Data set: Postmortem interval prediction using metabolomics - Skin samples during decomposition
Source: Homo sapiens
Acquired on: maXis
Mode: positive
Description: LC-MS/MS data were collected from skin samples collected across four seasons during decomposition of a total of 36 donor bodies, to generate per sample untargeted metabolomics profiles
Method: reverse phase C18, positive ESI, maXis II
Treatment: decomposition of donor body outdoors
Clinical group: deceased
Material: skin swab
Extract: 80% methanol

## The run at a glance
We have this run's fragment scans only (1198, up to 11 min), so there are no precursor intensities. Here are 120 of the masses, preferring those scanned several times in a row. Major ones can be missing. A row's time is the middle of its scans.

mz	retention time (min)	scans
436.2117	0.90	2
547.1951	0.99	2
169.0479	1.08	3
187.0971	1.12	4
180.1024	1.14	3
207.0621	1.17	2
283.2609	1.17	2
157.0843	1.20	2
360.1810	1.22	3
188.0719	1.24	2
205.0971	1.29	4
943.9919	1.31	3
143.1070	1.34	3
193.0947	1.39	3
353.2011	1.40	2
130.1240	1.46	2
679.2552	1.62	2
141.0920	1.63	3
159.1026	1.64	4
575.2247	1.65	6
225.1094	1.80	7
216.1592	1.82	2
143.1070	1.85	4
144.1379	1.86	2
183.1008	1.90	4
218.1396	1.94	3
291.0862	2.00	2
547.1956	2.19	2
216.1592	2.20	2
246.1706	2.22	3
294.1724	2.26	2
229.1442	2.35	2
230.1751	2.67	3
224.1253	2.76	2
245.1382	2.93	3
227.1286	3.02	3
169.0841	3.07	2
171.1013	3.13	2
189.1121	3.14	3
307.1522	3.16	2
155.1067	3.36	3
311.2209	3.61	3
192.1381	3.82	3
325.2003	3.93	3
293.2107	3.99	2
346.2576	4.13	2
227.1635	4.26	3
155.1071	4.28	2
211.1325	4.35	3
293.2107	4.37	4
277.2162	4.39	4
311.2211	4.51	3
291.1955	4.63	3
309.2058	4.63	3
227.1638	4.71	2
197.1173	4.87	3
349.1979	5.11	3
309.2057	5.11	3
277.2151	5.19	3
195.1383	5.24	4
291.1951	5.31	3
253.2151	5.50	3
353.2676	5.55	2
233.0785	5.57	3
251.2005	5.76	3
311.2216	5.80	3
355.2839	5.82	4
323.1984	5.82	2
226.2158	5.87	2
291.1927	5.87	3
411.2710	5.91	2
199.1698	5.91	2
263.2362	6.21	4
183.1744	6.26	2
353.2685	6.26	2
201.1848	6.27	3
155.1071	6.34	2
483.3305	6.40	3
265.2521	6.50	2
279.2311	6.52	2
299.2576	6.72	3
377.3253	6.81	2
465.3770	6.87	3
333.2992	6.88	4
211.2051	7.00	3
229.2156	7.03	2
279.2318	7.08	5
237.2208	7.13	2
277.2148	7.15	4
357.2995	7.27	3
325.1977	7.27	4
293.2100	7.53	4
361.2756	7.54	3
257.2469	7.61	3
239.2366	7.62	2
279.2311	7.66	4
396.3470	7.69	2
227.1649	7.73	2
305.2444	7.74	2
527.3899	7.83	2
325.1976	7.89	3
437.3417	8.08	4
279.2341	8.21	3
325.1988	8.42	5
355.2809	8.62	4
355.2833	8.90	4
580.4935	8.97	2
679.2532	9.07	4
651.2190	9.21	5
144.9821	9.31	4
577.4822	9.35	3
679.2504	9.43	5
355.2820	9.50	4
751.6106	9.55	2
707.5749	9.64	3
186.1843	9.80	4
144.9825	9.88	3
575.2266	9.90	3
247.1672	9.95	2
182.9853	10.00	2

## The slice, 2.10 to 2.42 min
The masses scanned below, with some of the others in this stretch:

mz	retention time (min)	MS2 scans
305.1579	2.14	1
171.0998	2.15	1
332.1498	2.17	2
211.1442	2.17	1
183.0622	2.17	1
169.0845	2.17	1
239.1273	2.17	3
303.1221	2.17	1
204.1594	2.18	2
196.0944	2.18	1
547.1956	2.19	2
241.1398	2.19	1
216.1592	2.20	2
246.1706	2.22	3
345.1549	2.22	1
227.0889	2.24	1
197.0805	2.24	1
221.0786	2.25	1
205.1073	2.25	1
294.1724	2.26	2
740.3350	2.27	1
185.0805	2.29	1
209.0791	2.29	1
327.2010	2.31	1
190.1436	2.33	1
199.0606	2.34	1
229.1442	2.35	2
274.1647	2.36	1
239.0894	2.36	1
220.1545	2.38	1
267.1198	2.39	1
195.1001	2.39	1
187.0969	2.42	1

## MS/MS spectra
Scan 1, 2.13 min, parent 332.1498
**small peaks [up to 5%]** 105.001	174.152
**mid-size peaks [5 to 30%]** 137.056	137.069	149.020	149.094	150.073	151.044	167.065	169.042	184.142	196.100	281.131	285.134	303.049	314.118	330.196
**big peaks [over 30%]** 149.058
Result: Ion formula C18H22NO5+; adduct and structure open. A better scan would help confirm this.

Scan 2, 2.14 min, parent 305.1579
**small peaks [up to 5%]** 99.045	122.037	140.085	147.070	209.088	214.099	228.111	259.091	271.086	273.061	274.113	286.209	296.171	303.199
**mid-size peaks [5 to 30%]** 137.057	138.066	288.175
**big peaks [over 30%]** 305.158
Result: Tentative composition C12H26NaO7+. Another ion of the same compound would help confirm this.

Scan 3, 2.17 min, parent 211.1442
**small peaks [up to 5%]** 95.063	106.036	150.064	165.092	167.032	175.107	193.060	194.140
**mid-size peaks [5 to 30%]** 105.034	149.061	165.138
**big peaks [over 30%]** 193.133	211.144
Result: Fragment formulas: 193.133 C11H17N2O+, 165.138 C10H17N2+, 105.034 C7H5O+. Ion C11H19N2O2+, likely [M+H]+ of C11H18N2O2; structure open.
Candidates for C11H18N2O2 [M+H]+, with the chance of each:
- 8-(1H-imidazol-5-yl)octanoic acid, O=C(O)CCCCCCCc1cnc[nH]1, p=0.38
- none of these, p=0.62

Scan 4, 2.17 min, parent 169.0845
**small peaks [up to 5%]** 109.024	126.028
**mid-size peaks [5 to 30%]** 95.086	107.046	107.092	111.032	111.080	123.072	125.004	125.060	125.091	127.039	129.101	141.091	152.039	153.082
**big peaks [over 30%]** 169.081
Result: Neutral losses: CO to 141.091, C3H6 to 127.039, C2H2O3 to 95.086.

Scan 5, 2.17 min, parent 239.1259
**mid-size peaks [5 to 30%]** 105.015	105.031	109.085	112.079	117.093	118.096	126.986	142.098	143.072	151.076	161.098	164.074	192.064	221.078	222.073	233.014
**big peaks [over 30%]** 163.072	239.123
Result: Ion formula C13H19O4+; adduct and structure open. A better scan would help confirm this. Much of the strong signal is not assigned to this ion.

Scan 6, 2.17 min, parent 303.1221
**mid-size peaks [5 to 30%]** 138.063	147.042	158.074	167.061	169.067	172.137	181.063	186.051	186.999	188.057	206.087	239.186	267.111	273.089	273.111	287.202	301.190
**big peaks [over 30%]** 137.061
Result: Neutral losses: CH2O to 273.111. Fragment formulas: 273.111 C16H17O4+, 181.063 C13H9O+, 147.042 C9H7O2+, 137.061 C8H9O2+. Tentative composition C17H19O5+.

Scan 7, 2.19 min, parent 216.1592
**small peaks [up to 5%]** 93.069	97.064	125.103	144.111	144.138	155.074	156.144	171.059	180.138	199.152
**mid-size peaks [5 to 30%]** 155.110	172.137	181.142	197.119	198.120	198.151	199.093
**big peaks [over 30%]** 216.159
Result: Neutral losses: H2O to 198.151, 2 H2O to 180.138. Assigned ions: 198.151 C11H20NO2+, 180.138 C11H18NO+, 97.064 C6H9O+. Ion C11H22NO3+, likely [M+H]+ of C11H21NO3; structure open.

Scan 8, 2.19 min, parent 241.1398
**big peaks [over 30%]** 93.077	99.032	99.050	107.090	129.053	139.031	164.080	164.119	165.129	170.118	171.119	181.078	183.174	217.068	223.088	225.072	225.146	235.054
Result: Not annotated.

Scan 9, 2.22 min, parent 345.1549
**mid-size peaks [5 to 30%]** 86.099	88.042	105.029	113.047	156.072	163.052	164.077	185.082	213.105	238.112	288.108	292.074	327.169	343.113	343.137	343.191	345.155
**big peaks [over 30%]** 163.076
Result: Ion C17H21N4O4+, likely [M+H]+ of C17H20N4O4; structure open. A better scan would help confirm this.
Candidates for C17H20N4O4 [M+H]+, with the chance of each:
- O=C(CC(=O)NC(Cc1cnc[nH]1)C(=O)O)NCCc1ccccc1 (in silico), p=0.18
- none of these, p=0.82

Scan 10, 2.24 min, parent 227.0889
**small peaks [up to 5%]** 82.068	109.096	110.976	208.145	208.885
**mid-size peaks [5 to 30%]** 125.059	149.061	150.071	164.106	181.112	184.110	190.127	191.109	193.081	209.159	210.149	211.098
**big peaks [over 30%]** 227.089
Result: Tentative composition C11H15O5+. A better scan would help confirm this.

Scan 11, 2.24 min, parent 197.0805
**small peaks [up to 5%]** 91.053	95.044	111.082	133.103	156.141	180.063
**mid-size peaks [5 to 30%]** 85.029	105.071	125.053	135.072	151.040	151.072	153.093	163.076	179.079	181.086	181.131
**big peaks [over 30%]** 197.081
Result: Neutral losses: C2H6O to 151.040, C3H2O3 to 111.082. Peaks explained: 151.040 C8H7O3+, 111.082 C7H11O+, 105.071 C8H9+, 91.053 C7H7+, 85.029 C4H5O2+. Ion C10H13O4+, likely [M+H]+ of C10H12O4; structure open.

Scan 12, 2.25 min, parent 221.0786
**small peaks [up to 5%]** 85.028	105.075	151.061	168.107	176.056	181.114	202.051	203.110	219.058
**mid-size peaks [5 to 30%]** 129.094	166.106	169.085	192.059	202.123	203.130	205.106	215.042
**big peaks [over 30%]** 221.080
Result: Tentative composition C10H14NaO4+. Another ion of the same compound would help confirm this.

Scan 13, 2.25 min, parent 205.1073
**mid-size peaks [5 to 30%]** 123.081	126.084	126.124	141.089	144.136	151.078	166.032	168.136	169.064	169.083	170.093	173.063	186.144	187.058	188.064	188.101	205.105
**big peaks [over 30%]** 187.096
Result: Neutral losses: H2O to 187.096. Ion C9H17O5+, likely [M+H]+ of C9H16O5; structure open. A better scan would help confirm this.

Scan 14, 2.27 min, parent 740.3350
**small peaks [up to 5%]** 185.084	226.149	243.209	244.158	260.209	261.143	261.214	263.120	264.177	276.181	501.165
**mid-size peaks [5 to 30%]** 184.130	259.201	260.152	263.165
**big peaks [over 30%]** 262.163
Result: Unassigned.

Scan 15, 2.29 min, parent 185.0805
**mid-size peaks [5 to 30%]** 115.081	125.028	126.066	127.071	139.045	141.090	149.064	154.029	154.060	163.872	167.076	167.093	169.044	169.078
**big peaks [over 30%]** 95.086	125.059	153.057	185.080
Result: Neutral losses: CO2 to 141.090, C2H4O2 to 125.059. Fragment formulas: 141.090 C8H13O2+, 125.059 C7H9O2+, 95.086 C7H11+. Ion C9H13O4+, likely [M+H]+ of C9H12O4; structure open.

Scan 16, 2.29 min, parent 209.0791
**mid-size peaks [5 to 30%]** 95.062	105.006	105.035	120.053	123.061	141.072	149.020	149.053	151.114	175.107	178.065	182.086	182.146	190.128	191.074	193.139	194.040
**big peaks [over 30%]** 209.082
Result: Ion formula C11H13O4+; adduct and structure open. A better scan would help confirm this. Much of the strong signal is not assigned to this ion.

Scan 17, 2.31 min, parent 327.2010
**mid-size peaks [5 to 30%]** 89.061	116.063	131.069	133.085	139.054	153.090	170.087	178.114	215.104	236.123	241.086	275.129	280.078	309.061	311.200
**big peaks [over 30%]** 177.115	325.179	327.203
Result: Fragment formulas: 153.090 C9H13O2+, 139.054 C11H7+, 133.085 C6H13O3+, 131.069 C6H11O3+, 89.061 C4H9O2+. Tentative composition C14H31O8+.

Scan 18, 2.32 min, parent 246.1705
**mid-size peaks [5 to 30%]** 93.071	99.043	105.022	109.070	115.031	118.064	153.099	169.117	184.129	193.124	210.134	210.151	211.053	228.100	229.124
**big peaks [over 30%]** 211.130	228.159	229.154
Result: Neutral losses: H2O to 228.159, 2 H2O to 210.151. Peaks explained: 228.159 C12H22NO3+, 193.124 C12H17O2+. Tentative composition C12H24NO4+.

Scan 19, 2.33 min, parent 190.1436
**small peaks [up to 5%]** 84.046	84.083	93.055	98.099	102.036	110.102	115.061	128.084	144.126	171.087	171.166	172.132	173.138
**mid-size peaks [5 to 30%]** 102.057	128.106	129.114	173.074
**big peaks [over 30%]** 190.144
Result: Fragments: 172.132 C9H18NO2+, 128.106 C7H14NO+, 93.055 C3H9O3+. Ion C9H20NO3+, likely [M+H]+ of C9H19NO3; structure open.

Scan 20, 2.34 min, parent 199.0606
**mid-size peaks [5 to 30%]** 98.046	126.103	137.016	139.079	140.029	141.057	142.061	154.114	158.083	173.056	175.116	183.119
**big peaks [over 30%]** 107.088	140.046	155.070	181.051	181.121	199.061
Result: Neutral losses: H2O to 181.051, CO2 to 155.070. Fragment formulas: 181.051 C9H9O4+, 155.070 C8H11O3+. Ion C9H11O5+, likely [M+H]+ of C9H10O5; structure open.

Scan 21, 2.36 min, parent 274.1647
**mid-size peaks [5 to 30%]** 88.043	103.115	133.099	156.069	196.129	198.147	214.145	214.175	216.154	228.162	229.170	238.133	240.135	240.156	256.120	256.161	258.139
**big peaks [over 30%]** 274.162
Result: Neutral losses: CH2O2 to 228.162, C2H4O2 to 214.145. Tentative composition C13H24NO5+. A better scan would help confirm this.

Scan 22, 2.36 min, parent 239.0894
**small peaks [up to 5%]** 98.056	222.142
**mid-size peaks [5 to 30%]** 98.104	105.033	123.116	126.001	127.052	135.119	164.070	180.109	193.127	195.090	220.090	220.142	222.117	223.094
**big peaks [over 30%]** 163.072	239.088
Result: Fragments with one fitting formula: 135.119 C10H15+.

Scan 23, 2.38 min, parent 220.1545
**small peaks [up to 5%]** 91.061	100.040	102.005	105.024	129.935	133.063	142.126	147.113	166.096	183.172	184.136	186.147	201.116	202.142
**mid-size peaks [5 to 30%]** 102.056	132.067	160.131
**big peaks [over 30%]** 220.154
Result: Assigned product ions: 132.067 C5H10NO3+, 102.056 C4H8NO2+. Ion C10H22NO4+, likely [M+H]+ of C10H21NO4; structure open.

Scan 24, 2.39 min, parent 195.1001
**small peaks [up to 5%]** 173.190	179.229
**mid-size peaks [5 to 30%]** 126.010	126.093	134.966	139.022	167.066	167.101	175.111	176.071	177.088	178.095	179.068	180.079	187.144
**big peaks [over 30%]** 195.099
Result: Fragments with one fitting formula: 126.093 C7H12NO+.

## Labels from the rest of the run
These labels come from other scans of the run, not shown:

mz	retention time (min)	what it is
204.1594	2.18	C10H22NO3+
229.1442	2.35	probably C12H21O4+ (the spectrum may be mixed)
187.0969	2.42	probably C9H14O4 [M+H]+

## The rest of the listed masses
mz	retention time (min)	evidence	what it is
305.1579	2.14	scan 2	tentatively C12H26NaO7+
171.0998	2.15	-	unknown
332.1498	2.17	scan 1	probably C18H22NO5+
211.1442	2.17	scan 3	probably C11H18N2O2 [M+H]+
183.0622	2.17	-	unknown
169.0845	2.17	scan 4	unknown
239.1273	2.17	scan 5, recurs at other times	probably C13H19O4+ (the spectrum may be mixed) (perhaps background, or a peak's tail)
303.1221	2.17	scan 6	tentatively C17H19O5+
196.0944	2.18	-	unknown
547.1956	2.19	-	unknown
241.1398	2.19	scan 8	unknown
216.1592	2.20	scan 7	probably C11H21NO3 [M+H]+
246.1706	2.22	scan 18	tentatively C12H24NO4+
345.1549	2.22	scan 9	probably C17H20N4O4 [M+H]+
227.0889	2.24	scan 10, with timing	tentatively C11H15O5+, though it may just be [M+Na]+ of the molecule that gives 205.1073 (C9H16O5)
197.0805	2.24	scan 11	probably C10H12O4 [M+H]+
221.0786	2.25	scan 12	tentatively C10H14NaO4+
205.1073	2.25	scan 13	probably C9H16O5 [M+H]+
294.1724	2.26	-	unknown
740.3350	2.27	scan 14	unknown
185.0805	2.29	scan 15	probably C9H12O4 [M+H]+
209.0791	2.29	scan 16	probably C11H13O4+ (the spectrum may be mixed)
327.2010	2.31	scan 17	tentatively C14H31O8+
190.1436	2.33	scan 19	probably C9H19NO3 [M+H]+
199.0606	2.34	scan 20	probably C9H10O5 [M+H]+
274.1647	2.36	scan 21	tentatively C13H24NO5+
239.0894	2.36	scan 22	unknown
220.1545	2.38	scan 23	probably C10H21NO4 [M+H]+
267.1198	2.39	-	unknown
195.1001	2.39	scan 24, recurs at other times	unknown (perhaps background, or a peak's tail)